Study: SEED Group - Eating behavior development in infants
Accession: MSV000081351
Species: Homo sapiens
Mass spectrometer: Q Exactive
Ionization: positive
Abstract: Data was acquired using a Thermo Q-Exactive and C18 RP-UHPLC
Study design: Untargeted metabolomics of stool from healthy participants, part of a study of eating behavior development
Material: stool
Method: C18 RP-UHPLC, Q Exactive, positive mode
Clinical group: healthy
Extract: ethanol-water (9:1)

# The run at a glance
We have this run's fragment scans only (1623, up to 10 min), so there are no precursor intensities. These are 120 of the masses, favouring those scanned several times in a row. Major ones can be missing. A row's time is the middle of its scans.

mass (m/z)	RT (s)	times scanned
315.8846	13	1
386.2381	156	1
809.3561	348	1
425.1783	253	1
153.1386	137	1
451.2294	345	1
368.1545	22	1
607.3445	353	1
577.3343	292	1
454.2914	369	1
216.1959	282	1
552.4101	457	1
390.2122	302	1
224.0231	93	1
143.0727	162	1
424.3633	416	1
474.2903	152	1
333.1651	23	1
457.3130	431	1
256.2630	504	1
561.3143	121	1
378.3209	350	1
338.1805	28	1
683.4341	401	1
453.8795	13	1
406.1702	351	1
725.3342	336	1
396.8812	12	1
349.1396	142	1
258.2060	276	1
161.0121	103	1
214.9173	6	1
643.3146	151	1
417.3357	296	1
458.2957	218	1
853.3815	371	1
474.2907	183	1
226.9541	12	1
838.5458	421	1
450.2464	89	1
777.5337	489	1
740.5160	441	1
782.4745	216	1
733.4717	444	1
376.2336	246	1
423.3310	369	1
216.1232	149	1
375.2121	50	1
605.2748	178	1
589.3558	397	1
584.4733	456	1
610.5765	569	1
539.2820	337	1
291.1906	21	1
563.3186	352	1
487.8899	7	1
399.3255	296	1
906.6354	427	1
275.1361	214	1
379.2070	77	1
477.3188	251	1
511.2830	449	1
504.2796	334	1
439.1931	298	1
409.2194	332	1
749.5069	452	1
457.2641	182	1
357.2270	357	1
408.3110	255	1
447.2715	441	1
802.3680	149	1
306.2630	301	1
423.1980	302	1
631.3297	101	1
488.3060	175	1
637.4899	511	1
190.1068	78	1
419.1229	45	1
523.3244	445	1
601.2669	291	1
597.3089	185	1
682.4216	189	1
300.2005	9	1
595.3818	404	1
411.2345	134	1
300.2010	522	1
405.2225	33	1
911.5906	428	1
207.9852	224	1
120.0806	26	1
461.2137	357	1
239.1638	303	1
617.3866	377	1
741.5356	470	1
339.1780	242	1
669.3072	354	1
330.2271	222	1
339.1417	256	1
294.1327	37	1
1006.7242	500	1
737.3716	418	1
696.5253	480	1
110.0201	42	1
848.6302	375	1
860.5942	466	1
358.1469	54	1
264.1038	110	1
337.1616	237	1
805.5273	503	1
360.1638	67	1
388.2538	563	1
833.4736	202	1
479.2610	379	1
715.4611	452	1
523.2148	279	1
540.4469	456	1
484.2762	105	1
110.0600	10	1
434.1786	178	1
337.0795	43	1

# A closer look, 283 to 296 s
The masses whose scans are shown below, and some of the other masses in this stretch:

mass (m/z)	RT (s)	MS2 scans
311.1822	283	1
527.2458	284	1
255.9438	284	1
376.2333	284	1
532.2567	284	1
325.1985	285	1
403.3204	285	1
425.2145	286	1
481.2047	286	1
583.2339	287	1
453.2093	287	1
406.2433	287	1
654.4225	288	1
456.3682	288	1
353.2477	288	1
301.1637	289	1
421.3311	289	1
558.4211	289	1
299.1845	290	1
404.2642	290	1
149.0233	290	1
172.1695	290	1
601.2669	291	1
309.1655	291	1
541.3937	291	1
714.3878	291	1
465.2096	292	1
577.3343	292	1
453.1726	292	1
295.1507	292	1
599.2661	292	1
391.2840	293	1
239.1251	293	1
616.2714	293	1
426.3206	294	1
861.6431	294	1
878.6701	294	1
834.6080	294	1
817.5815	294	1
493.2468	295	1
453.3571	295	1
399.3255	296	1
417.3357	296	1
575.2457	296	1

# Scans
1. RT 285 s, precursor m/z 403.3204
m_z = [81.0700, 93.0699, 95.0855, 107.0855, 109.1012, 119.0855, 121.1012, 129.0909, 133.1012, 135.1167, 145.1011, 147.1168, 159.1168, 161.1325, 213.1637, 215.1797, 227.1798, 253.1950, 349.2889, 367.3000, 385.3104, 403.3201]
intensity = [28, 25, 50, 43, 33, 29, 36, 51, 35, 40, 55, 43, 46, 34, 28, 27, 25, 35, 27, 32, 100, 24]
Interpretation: Composition C26H43O3+; not identified further. Class: Steroids and steroid derivatives.
Peaks:
- m/z 403.3201 C26H43O3+ (precursor)
- m/z 385.3104 C26H41O2+
- m/z 367.3000 C26H39O+
- m/z 349.2889 C26H37+
- m/z 227.1798 C17H23+
- m/z 215.1797 C16H23+
- m/z 213.1637 C16H21+
- m/z 161.1325 C12H17+
- m/z 159.1168 C12H15+
- m/z 147.1168 C11H15+
- m/z 145.1011 C11H13+
- m/z 135.1167 C10H15+
- m/z 129.0909 C7H13O2+
- m/z 121.1012 C9H13+
- m/z 119.0855 C9H11+
- m/z 109.1012 C8H13+
- m/z 107.0855 C8H11+
- m/z 95.0855 C7H11+
- m/z 93.0699 C7H9+
- m/z 81.0700 C6H9+

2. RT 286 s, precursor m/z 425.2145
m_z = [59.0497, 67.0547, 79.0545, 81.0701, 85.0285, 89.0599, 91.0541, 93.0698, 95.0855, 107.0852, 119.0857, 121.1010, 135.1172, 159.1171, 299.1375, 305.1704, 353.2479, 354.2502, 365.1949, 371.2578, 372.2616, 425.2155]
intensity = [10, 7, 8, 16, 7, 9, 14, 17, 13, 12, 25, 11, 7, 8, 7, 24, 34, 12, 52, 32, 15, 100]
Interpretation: Likely formula C20H34O8 ([M+Na]+, ion C20H34NaO8+).
Peaks:
- m/z 425.2155 C20H34NaO8+ (precursor)
- m/z 365.1949 C20H29O6+
- m/z 159.1171 C12H15+
- m/z 135.1172 C10H15+
- m/z 121.1010 C9H13+
- m/z 119.0857 C9H11+
- m/z 107.0852 C8H11+
- m/z 95.0855 C7H11+
- m/z 93.0698 C7H9+
- m/z 91.0541 C7H7+
- m/z 89.0599 C4H9O2+
- m/z 85.0285 C4H5O2+
- m/z 81.0701 C6H9+
- m/z 79.0545 C6H7+
- m/z 67.0547 C5H7+
- m/z 59.0497 C3H7O+

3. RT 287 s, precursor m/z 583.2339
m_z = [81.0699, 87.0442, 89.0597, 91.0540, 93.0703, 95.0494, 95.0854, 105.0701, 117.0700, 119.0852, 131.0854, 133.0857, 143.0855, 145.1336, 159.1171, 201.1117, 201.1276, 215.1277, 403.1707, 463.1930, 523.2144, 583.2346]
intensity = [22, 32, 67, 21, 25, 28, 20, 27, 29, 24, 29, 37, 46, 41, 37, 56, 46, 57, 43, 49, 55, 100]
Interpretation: Tentative composition C26H40NaO13+. This scan alone may not settle the call.
Peaks:
- m/z 583.2346 C26H40NaO13+ (precursor)
- m/z 523.2144 C24H36NaO11+
- m/z 463.1930 C22H32NaO9+
- m/z 215.1277 C11H19O4+
- m/z 201.1276 C14H17O+
- m/z 201.1117 C10H17O4+
- m/z 159.1171 C12H15+
- m/z 143.0855 C11H11+
- m/z 131.0854 C10H11+
- m/z 119.0852 C9H11+
- m/z 117.0700 C9H9+
- m/z 105.0701 C8H9+
- m/z 95.0854 C7H11+
- m/z 95.0494 C6H7O+
- m/z 93.0703 C7H9+
- m/z 91.0540 C7H7+
- m/z 89.0597 C4H9O2+
- m/z 87.0442 C4H7O2+
- m/z 81.0699 C6H9+

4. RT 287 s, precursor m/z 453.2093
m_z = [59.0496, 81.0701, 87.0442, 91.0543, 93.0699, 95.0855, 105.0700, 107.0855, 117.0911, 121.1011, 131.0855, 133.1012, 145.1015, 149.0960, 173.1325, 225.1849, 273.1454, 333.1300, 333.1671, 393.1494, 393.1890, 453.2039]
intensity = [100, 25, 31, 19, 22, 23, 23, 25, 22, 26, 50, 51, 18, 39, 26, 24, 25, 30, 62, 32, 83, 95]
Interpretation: Losses from the precursor: C2H4O2 to 393.1890, C6H12O6 to 273.1454. By mass alone: 173.1325 C13H17+, 149.0960 C10H13O+, 145.1015 C11H13+, 131.0855 C10H11+, 121.1011 C9H13+, 117.0911 C6H13O2+, 107.0855 C8H11+, 105.0700 C8H9+, 95.0855 C7H11+, 93.0699 C7H9+, 91.0543 C7H7+, 87.0442 C4H7O2+, 81.0701 C6H9+, 59.0496 C3H7O+. Commonly read as 91.0543 (benzyl or tropylium), though other structures fit. Formula candidates: C21H34NaO9+, score 0.34; C18H38KO10+, score 0.09.

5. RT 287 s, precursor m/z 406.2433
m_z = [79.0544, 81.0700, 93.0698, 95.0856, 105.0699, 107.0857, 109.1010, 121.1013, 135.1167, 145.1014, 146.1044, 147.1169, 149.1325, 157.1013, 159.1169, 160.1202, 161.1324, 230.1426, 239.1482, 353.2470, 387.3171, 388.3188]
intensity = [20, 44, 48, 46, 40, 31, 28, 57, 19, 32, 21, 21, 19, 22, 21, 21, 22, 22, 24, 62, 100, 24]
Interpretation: Likely formula C19H32O8 ([M+NH4]+, ion C19H36NO8+). This scan alone may not settle the call.
Peaks:
- m/z 239.1482 C10H23O6+
- m/z 161.1324 C12H17+
- m/z 159.1169 C12H15+
- m/z 157.1013 C12H13+
- m/z 149.1325 C11H17+
- m/z 147.1169 C11H15+
- m/z 145.1014 C11H13+
- m/z 135.1167 C10H15+
- m/z 121.1013 C9H13+
- m/z 109.1010 C8H13+
- m/z 107.0857 C8H11+
- m/z 105.0699 C8H9+
- m/z 95.0856 C7H11+
- m/z 93.0698 C7H9+
- m/z 81.0700 C6H9+
- m/z 79.0544 C6H7+

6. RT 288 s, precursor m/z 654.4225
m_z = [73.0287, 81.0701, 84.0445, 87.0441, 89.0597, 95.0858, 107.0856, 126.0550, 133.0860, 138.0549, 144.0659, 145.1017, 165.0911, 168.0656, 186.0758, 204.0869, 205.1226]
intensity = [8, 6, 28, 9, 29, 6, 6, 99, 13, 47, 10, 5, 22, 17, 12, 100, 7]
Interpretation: Likely formula C35H59NO10 ([M+H]+, ion C35H60NO10+).
Peaks:
- m/z 205.1226 C13H17O2+
- m/z 204.0869 C8H14NO5+
- m/z 186.0758 C8H12NO4+
- m/z 168.0656 C8H10NO3+
- m/z 165.0911 C10H13O2+
- m/z 145.1017 C11H13+
- m/z 144.0659 C6H10NO3+
- m/z 138.0549 C7H8NO2+
- m/z 126.0550 C6H8NO2+
- m/z 107.0856 C8H11+
- m/z 95.0858 C7H11+
- m/z 87.0441 C4H7O2+
- m/z 84.0445 C4H6NO+
- m/z 81.0701 C6H9+
- m/z 73.0287 C3H5O2+

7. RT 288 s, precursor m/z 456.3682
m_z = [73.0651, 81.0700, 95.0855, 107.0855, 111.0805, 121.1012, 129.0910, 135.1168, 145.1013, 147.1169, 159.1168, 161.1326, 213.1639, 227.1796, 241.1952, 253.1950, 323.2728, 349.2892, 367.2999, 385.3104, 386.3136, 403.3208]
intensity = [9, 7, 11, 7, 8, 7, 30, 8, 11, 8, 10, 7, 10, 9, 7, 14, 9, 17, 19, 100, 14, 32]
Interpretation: [M+NH4]+ of C26H46O5; a weak lead is CC(O)C(O)CCC(C)C1CCC2C3C(O)CC4CC(O)CCC4(C)C3CC(O)C12C or something close to it. Class: Steroids and steroid derivatives.
Ranked candidates for C26H46O5 [M+NH4]+:
- CC(O)C(O)CCC(C)C1CCC2C3C(O)CC4CC(O)CCC4(C)C3CC(O)C12C (22%)
- CC(CCC(O)CCO)C1CCC2C3C(O)CC4CC(O)CCC4(C)C3CC(O)C12C (13%)
- not listed (65%)
Peaks:
- m/z 403.3208 C26H43O3+
- m/z 385.3104 C26H41O2+
- m/z 367.2999 C26H39O+
- m/z 323.2728 C24H35+
- m/z 241.1952 C18H25+
- m/z 227.1796 C17H23+
- m/z 213.1639 C16H21+
- m/z 161.1326 C12H17+
- m/z 159.1168 C12H15+
- m/z 147.1169 C11H15+
- m/z 145.1013 C11H13+
- m/z 135.1168 C10H15+
- m/z 129.0910 C7H13O2+
- m/z 121.1012 C9H13+
- m/z 111.0805 C7H11O+
- m/z 107.0855 C8H11+
- m/z 95.0855 C7H11+
- m/z 81.0700 C6H9+
- m/z 73.0651 C4H9O+

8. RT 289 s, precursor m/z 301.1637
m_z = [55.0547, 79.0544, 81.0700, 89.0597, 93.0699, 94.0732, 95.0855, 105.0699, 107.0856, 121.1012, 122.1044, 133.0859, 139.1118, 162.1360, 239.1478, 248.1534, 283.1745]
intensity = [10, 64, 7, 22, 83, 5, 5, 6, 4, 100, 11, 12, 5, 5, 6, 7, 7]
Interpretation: Likely formula C15H24O6 ([M+H]+, ion C15H25O6+).
Peaks:
- m/z 139.1118 C9H15O+
- m/z 121.1012 C9H13+
- m/z 107.0856 C8H11+
- m/z 105.0699 C8H9+
- m/z 95.0855 C7H11+
- m/z 93.0699 C7H9+
- m/z 89.0597 C4H9O2+
- m/z 81.0700 C6H9+
- m/z 79.0544 C6H7+
- m/z 55.0547 C4H7+

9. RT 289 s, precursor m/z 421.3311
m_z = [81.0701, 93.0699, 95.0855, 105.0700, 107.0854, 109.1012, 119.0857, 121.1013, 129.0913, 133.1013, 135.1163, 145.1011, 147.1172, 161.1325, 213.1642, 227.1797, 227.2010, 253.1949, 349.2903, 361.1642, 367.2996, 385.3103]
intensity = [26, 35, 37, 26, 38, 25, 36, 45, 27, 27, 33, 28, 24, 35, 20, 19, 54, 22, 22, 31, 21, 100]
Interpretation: Elutes with scan 7, and together they fit one molecule, C26H46O5, as [M+NH4]+ there and [M+H-H2O]+ here. That would make the ion C26H45O4+.
Peaks:
- m/z 385.3103 C26H41O2+
- m/z 367.2996 C26H39O+
- m/z 227.1797 C17H23+
- m/z 213.1642 C16H21+
- m/z 161.1325 C12H17+
- m/z 147.1172 C11H15+
- m/z 145.1011 C11H13+
- m/z 135.1163 C10H15+
- m/z 129.0913 C7H13O2+
- m/z 121.1013 C9H13+
- m/z 119.0857 C9H11+
- m/z 109.1012 C8H13+
- m/z 107.0854 C8H11+
- m/z 105.0700 C8H9+
- m/z 95.0855 C7H11+
- m/z 93.0699 C7H9+
- m/z 81.0701 C6H9+

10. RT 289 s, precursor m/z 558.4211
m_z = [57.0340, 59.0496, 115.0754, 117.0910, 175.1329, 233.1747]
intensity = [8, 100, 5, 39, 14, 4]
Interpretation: C27H56O10, seen as [M+NH4]+; assigned to PPG (9), CC(O)COC(C)COC(C)COC(C)COC(C)COC(C)COC(C)COC(C)COC(C)CO. Class: Organooxygen compounds.
Ranked candidates for C27H56O10 [M+NH4]+:
- PPG (9), CC(O)COC(C)COC(C)COC(C)COC(C)COC(C)COC(C)COC(C)COC(C)CO (97%)
- not listed (3%)
Peaks:
- m/z 233.1747 C12H25O4+
- m/z 175.1329 C9H19O3+
- m/z 117.0910 C6H13O2+
- m/z 115.0754 C6H11O2+
- m/z 59.0496 C3H7O+
- m/z 57.0340 C3H5O+

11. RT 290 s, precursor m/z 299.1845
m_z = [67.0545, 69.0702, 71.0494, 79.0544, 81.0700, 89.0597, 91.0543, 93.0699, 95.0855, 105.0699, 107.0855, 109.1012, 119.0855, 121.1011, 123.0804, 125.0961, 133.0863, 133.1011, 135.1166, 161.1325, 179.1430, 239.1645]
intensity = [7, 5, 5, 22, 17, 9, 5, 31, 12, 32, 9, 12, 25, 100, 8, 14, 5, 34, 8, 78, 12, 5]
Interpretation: Likely formula C16H26O5 ([M+H]+, ion C16H27O5+).
Peaks:
- m/z 239.1645 C14H23O3+
- m/z 179.1430 C12H19O+
- m/z 161.1325 C12H17+
- m/z 135.1166 C10H15+
- m/z 125.0961 C8H13O+
- m/z 123.0804 C8H11O+
- m/z 121.1011 C9H13+
- m/z 119.0855 C9H11+
- m/z 109.1012 C8H13+
- m/z 107.0855 C8H11+
- m/z 105.0699 C8H9+
- m/z 95.0855 C7H11+
- m/z 93.0699 C7H9+
- m/z 91.0543 C7H7+
- m/z 89.0597 C4H9O2+
- m/z 81.0700 C6H9+
- m/z 79.0544 C6H7+
- m/z 71.0494 C4H7O+
- m/z 69.0702 C5H9+
- m/z 67.0545 C5H7+

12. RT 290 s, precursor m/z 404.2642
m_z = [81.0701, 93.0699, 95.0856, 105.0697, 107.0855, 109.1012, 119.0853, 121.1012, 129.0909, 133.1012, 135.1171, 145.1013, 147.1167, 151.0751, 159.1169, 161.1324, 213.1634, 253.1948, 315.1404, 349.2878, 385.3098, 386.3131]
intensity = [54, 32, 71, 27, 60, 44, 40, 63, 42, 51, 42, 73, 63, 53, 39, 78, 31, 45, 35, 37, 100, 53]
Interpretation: Tentative composition C20H38NO7+.
Peaks:
- m/z 253.1948 C19H25+
- m/z 213.1634 C16H21+
- m/z 161.1324 C12H17+
- m/z 159.1169 C12H15+
- m/z 151.0751 C9H11O2+
- m/z 147.1167 C11H15+
- m/z 145.1013 C11H13+
- m/z 135.1171 C10H15+
- m/z 129.0909 C7H13O2+
- m/z 121.1012 C9H13+
- m/z 119.0853 C9H11+
- m/z 109.1012 C8H13+
- m/z 107.0855 C8H11+
- m/z 105.0697 C8H9+
- m/z 95.0856 C7H11+
- m/z 93.0699 C7H9+
- m/z 81.0701 C6H9+

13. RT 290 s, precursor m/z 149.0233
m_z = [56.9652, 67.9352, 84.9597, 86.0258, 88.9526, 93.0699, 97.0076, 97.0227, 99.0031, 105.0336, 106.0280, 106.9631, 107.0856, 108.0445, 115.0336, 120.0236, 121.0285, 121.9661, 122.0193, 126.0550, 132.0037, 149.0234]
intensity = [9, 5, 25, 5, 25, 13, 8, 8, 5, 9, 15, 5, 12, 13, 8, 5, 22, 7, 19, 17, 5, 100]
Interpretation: Composition C8H5O3+; not identified further. This scan alone may not settle the call.

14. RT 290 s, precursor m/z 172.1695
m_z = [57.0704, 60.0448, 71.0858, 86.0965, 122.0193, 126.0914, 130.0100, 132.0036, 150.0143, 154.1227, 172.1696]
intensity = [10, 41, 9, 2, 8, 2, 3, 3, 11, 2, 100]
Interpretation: Likely formula C10H21NO ([M+H]+, ion C10H22NO+).
Ranked candidates for C10H21NO [M+H]+:
- N-octan-3-ylacetamide, CCCCCC(CC)NC(C)=O (10%)
- not listed (90%)
Peaks:
- m/z 172.1696 C10H22NO+ (precursor)
- m/z 86.0965 C5H12N+
- m/z 71.0858 C5H11+
- m/z 60.0448 C2H6NO+
- m/z 57.0704 C4H9+

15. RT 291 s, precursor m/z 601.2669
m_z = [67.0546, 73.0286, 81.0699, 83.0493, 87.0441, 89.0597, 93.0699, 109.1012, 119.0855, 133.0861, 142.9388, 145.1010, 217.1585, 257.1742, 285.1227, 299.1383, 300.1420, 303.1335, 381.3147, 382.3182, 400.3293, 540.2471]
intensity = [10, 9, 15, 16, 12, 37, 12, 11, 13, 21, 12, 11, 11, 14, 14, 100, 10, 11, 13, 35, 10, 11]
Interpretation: Likely formula C33H36N4O7 ([M+H]+, ion C33H37N4O7+). Class: Tetrapyrroles and derivatives. This scan alone may not settle the call.
Peaks:
- m/z 540.2471 C32H34N3O5+
- m/z 303.1335 C16H19N2O4+
- m/z 299.1383 C17H19N2O3+
- m/z 285.1227 C16H17N2O3+
- m/z 257.1742 C14H25O4+
- m/z 217.1585 C15H21O+
- m/z 145.1010 C11H13+
- m/z 119.0855 C9H11+
- m/z 109.1012 C8H13+
- m/z 93.0699 C7H9+
- m/z 87.0441 C4H7O2+
- m/z 83.0493 C5H7O+
- m/z 81.0699 C6H9+
- m/z 73.0286 C3H5O2+
- m/z 67.0546 C5H7+

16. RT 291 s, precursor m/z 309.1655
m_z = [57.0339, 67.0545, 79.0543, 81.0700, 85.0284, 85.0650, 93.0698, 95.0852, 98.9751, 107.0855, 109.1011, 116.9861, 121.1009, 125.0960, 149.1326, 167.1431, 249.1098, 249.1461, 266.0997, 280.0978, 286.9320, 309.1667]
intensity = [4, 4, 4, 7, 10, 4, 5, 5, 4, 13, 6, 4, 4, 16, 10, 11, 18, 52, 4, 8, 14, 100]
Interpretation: By mass alone: 167.1431 C11H19O+, 149.1326 C11H17+, 125.0960 C8H13O+, 121.1009 C9H13+, 109.1011 C8H13+, 107.0855 C8H11+, 95.0852 C7H11+, 93.0698 C7H9+, 85.0650 C5H9O+, 85.0284 C4H5O2+, 81.0700 C6H9+, 79.0543 C6H7+, 67.0545 C5H7+, 57.0339 C3H5O+.

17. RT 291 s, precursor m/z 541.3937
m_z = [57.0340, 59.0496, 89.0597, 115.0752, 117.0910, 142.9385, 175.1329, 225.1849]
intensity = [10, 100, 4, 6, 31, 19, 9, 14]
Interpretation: Appears at about the same time as scan 10, and together they fit one molecule, C27H56O10, as [M+NH4]+ there and [M+H]+ here. Tentative: PPG (9) (C27H56O10, [M+H]+), CC(O)COC(C)COC(C)COC(C)COC(C)COC(C)COC(C)COC(C)COC(C)CO, or a close isomer. (Organooxygen compounds).
Peaks:
- m/z 175.1329 C9H19O3+
- m/z 117.0910 C6H13O2+
- m/z 115.0752 C6H11O2+
- m/z 59.0496 C3H7O+
- m/z 57.0340 C3H5O+

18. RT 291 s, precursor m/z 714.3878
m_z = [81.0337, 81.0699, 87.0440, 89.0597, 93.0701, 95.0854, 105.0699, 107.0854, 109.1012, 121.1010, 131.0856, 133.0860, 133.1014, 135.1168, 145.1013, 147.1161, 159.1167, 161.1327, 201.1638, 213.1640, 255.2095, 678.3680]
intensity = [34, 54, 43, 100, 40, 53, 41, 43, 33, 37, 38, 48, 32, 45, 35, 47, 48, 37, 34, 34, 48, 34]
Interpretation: Losses from the precursor: 2 H2O to 678.3680. By mass alone: 161.1327 C12H17+, 159.1167 C12H15+, 145.1013 C11H13+, 135.1168 C10H15+, 131.0856 C10H11+, 121.1010 C9H13+, 109.1012 C8H13+, 107.0854 C8H11+, 105.0699 C8H9+, 95.0854 C7H11+, 93.0701 C7H9+, 89.0597 C4H9O2+, 87.0440 C4H7O2+, 81.0699 C6H9+, 81.0337 C5H5O+. Commonly read as 89.0597 (polyethylene glycol unit), though other structures fit.

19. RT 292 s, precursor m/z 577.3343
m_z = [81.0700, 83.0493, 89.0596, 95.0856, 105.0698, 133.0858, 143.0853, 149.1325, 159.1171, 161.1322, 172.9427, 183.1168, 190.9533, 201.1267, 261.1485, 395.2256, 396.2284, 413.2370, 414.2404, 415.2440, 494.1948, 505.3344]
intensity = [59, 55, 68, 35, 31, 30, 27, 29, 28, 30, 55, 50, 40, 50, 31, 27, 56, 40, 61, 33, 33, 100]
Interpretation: Likely formula C30H50O9 ([M+Na]+, ion C30H50NaO9+). Another ion of the same compound would help confirm this.
Peaks:
- m/z 415.2440 C23H36NaO5+
- m/z 261.1485 C16H21O3+
- m/z 201.1267 C14H17O+
- m/z 183.1168 C14H15+
- m/z 161.1322 C12H17+
- m/z 159.1171 C12H15+
- m/z 149.1325 C11H17+
- m/z 143.0853 C11H11+
- m/z 105.0698 C8H9+
- m/z 95.0856 C7H11+
- m/z 89.0596 C4H9O2+
- m/z 83.0493 C5H7O+
- m/z 81.0700 C6H9+

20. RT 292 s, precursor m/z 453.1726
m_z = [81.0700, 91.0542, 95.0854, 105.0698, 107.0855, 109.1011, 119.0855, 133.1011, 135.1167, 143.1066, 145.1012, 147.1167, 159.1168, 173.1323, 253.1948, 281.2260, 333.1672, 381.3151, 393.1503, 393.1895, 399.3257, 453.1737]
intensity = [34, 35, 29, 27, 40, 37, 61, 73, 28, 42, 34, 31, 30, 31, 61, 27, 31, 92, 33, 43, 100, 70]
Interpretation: Likely formula C20H30O10 ([M+Na]+, ion C20H30NaO10+). This scan alone may not settle the call.
Ranked candidates for C20H30O10 [M+Na]+:
- CC(=O)OC(C)CC(CC(CC1CC(OC(C)=O)CC(=O)O1)OC(C)=O)OC(C)=O (16%)
- CC(=O)OCC1C(COC(C)=O)C(COC(C)=O)C(COC(C)=O)C1COC(C)=O (3%)
- not listed (81%)
Peaks:
- m/z 453.1737 C20H30NaO10+ (precursor)
- m/z 393.1503 C18H26NaO8+
- m/z 333.1672 C17H26NaO5+
- m/z 173.1323 C13H17+
- m/z 159.1168 C12H15+
- m/z 147.1167 C11H15+
- m/z 145.1012 C11H13+
- m/z 143.1066 C8H15O2+
- m/z 135.1167 C10H15+
- m/z 119.0855 C9H11+
- m/z 109.1011 C8H13+
- m/z 107.0855 C8H11+
- m/z 105.0698 C8H9+
- m/z 95.0854 C7H11+
- m/z 91.0542 C7H7+
- m/z 81.0700 C6H9+

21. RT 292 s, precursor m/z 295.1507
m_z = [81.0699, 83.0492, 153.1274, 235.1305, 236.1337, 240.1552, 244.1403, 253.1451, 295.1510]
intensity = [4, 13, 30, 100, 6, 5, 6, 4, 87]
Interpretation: Likely formula C14H24O5 ([M+Na]+, ion C14H24NaO5+). This scan alone may not settle the call.
Ranked candidates for C14H24O5 [M+Na]+:
- CC(=O)OC1CC(C(C)(C)O)C(OC(C)=O)CC1C (26%)
- CC(=O)OCC(C)C1OCC(OC(C)=O)C(C)C1C (4%)
- CCC1(C(C)C)OC(OC(C)=O)C(OC(C)=O)C1C (4%)
- [(3R,4S)-2-acetyloxy-4,5,5-triethyloxolan-3-yl] acetate, CCC1C(OC(C)=O)C(OC(C)=O)OC1(CC)CC (3%)
- not listed (63%)
Peaks:
- m/z 295.1510 C14H24NaO5+ (precursor)
- m/z 235.1305 C12H20NaO3+
- m/z 153.1274 C10H17O+
- m/z 83.0492 C5H7O+
- m/z 81.0699 C6H9+

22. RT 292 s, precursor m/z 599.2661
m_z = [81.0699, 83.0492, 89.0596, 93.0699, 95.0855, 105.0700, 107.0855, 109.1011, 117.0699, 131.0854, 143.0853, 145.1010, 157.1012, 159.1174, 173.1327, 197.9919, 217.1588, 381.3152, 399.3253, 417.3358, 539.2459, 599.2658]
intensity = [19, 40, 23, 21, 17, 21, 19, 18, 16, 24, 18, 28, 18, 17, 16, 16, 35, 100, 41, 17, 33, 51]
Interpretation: Tentative composition C27H44NaO13+. Another ion of the same compound would help confirm this.
Peaks:
- m/z 599.2658 C27H44NaO13+ (precursor)
- m/z 539.2459 C25H40NaO11+
- m/z 217.1588 C15H21O+
- m/z 173.1327 C13H17+
- m/z 159.1174 C12H15+
- m/z 157.1012 C12H13+
- m/z 145.1010 C11H13+
- m/z 143.0853 C11H11+
- m/z 131.0854 C10H11+
- m/z 117.0699 C9H9+
- m/z 109.1011 C8H13+
- m/z 107.0855 C8H11+
- m/z 105.0700 C8H9+
- m/z 95.0855 C7H11+
- m/z 93.0699 C7H9+
- m/z 89.0596 C4H9O2+
- m/z 83.0492 C5H7O+
- m/z 81.0699 C6H9+

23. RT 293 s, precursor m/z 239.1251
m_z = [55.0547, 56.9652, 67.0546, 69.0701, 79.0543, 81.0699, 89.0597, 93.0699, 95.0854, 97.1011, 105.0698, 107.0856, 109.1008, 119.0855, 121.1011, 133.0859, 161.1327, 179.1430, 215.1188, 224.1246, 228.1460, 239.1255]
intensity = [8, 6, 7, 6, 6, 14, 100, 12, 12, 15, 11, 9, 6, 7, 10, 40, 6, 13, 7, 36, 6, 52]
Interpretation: Tentative composition C11H20NaO4+. This scan alone may not settle the call.
Peaks:
- m/z 239.1255 C11H20NaO4+ (precursor)
- m/z 121.1011 C9H13+
- m/z 119.0855 C9H11+
- m/z 109.1008 C8H13+
- m/z 107.0856 C8H11+
- m/z 105.0698 C8H9+
- m/z 97.1011 C7H13+
- m/z 95.0854 C7H11+
- m/z 93.0699 C7H9+
- m/z 89.0597 C4H9O2+
- m/z 81.0699 C6H9+
- m/z 79.0543 C6H7+
- m/z 69.0701 C5H9+
- m/z 67.0546 C5H7+
- m/z 55.0547 C4H7+

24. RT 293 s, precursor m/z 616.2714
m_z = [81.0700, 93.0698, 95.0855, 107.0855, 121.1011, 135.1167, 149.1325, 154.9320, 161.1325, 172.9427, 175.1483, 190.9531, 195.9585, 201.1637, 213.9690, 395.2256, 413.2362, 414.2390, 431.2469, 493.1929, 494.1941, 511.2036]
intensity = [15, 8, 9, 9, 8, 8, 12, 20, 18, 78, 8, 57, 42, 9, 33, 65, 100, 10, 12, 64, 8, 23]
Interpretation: By mass alone: 161.1325 C12H17+, 149.1325 C11H17+, 135.1167 C10H15+, 121.1011 C9H13+, 107.0855 C8H11+, 95.0855 C7H11+, 93.0698 C7H9+, 81.0700 C6H9+.

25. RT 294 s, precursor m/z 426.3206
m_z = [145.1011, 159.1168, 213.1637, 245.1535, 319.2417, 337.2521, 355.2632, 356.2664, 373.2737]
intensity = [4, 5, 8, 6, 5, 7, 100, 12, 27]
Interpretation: Putatively cholic acid (C24H40O5, [M+NH4]+): CC(CCC(=O)O)C1CCC2C3C(O)CC4CC(O)CCC4(C)C3CC(O)C12C. (Lipids and lipid-like molecules > Steroids and steroid derivatives).
Peaks:
- m/z 373.2737 C24H37O3+
- m/z 355.2632 C24H35O2+
- m/z 337.2521 C24H33O+
- m/z 213.1637 C16H21+
- m/z 159.1168 C12H15+
- m/z 145.1011 C11H13+

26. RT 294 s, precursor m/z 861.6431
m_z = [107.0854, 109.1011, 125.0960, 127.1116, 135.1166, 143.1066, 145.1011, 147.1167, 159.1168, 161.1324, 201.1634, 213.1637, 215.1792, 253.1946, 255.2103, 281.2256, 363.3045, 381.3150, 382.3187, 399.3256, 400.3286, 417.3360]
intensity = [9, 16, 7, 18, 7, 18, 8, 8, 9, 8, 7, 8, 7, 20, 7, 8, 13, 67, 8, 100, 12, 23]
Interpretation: By mass alone: 161.1324 C12H17+, 159.1168 C12H15+, 147.1167 C11H15+, 145.1011 C11H13+, 143.1066 C8H15O2+, 135.1166 C10H15+, 127.1116 C8H15O+, 125.0960 C8H13O+, 109.1011 C8H13+, 107.0854 C8H11+.

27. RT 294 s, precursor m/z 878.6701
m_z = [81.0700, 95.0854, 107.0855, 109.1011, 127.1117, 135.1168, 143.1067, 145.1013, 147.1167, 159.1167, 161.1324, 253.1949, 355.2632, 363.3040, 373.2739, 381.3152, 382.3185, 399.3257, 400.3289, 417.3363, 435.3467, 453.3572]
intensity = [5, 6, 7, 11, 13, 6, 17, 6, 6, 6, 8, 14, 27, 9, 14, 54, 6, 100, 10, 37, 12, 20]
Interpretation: By mass alone: 161.1324 C12H17+, 159.1167 C12H15+, 147.1167 C11H15+, 145.1013 C11H13+, 143.1067 C8H15O2+, 135.1168 C10H15+, 127.1117 C8H15O+, 109.1011 C8H13+, 107.0855 C8H11+, 95.0854 C7H11+, 81.0700 C6H9+.

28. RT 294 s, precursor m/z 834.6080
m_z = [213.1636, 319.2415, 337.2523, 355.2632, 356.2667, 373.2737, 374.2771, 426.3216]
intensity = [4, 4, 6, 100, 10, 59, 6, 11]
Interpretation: Elutes with scan 25, and the two masses fit one molecule, C24H40O5, as [M+NH4]+ there and [2M+NH4]+ here. That would make the ion C48H84NO10+.
Peaks:
- m/z 426.3216 C24H44NO5+
- m/z 373.2737 C24H37O3+
- m/z 355.2632 C24H35O2+
- m/z 337.2523 C24H33O+
- m/z 319.2415 C24H31+
- m/z 213.1636 C16H21+

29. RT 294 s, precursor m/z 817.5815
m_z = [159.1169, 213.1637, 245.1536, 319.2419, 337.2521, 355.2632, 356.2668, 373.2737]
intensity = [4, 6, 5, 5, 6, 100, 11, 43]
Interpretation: Appears at about the same time as scan 25, and together they fit one molecule, C24H40O5, as [M+NH4]+ there and [2M+H]+ here. The ion is then C48H81O10+.
Peaks:
- m/z 373.2737 C24H37O3+
- m/z 355.2632 C24H35O2+
- m/z 337.2521 C24H33O+
- m/z 319.2419 C24H31+
- m/z 245.1536 C16H21O2+
- m/z 213.1637 C16H21+
- m/z 159.1169 C12H15+

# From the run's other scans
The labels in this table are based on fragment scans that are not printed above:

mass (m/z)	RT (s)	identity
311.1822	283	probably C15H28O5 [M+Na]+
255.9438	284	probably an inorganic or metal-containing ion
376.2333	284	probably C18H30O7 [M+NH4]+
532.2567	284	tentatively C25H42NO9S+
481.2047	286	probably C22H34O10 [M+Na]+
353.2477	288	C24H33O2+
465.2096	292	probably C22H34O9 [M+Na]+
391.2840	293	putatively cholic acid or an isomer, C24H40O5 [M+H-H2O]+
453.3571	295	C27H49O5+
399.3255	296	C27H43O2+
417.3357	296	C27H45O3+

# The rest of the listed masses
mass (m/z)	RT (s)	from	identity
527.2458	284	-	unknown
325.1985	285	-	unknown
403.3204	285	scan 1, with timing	probably [M+H-2H2O]+ of the molecule that gives 456.3682 (C26H46O5)
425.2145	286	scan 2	probably C20H34O8 [M+Na]+
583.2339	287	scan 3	tentatively C26H40NaO13+
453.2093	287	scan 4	unknown
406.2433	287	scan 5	probably C19H32O8 [M+NH4]+
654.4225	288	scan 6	probably C35H59NO10 [M+H]+
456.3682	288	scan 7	tentatively CC(O)C(O)CCC(C)C1CCC2C3C(O)CC4CC(O)CCC4(C)C3CC(O)C12C or an isomer, C26H46O5 [M+NH4]+
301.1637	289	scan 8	probably C15H24O6 [M+H]+
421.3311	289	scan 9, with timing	probably [M+H-H2O]+ of the molecule that gives 456.3682 (C26H46O5)
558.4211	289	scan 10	PPG (9), C27H56O10 [M+NH4]+, usually a lab contaminant
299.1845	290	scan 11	probably C16H26O5 [M+H]+
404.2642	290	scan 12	tentatively C20H38NO7+
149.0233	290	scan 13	probably C8H5O3+
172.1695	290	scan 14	probably C10H21NO [M+H]+
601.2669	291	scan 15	probably C33H36N4O7 [M+H]+
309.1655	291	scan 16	unknown
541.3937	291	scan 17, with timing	probably [M+H]+ of the molecule that gives 558.4211 (PPG (9)), usually a lab contaminant
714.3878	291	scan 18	unknown
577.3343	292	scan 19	probably C30H50O9 [M+Na]+
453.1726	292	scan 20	probably C20H30O10 [M+Na]+
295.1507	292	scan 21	probably C14H24O5 [M+Na]+
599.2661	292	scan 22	tentatively C27H44NaO13+
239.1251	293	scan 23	tentatively C11H20NaO4+
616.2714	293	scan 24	unknown
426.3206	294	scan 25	putatively cholic acid, C24H40O5 [M+NH4]+
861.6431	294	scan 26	unknown
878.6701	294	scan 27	unknown
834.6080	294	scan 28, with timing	probably [2M+NH4]+ of the molecule that gives 426.3206 (putatively cholic acid)
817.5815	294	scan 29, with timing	probably [2M+H]+ of the molecule that gives 426.3206 (putatively cholic acid)
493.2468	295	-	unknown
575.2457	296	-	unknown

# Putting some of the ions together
- At 288 s, 3 masses probably come from one molecule, tentatively CC(O)C(O)CCC(C)C1CCC2C3C(O)CC4CC(O)CCC4(C)C3CC(O)C12C or an isomer (C26H46O5): 456.3682 [M+NH4]+, 421.3311 [M+H-H2O]+ and 403.3204 [M+H-2H2O]+.
- At 289 s, 2 masses probably come from one molecule, PPG (9) (C27H56O10), usually a lab contaminant: 558.4211 [M+NH4]+ and 541.3937 [M+H]+.
- At 294 s, 3 masses probably come from one molecule, putatively cholic acid (C24H40O5): 426.3206 [M+NH4]+, 817.5815 [2M+H]+ and 834.6080 [2M+NH4]+.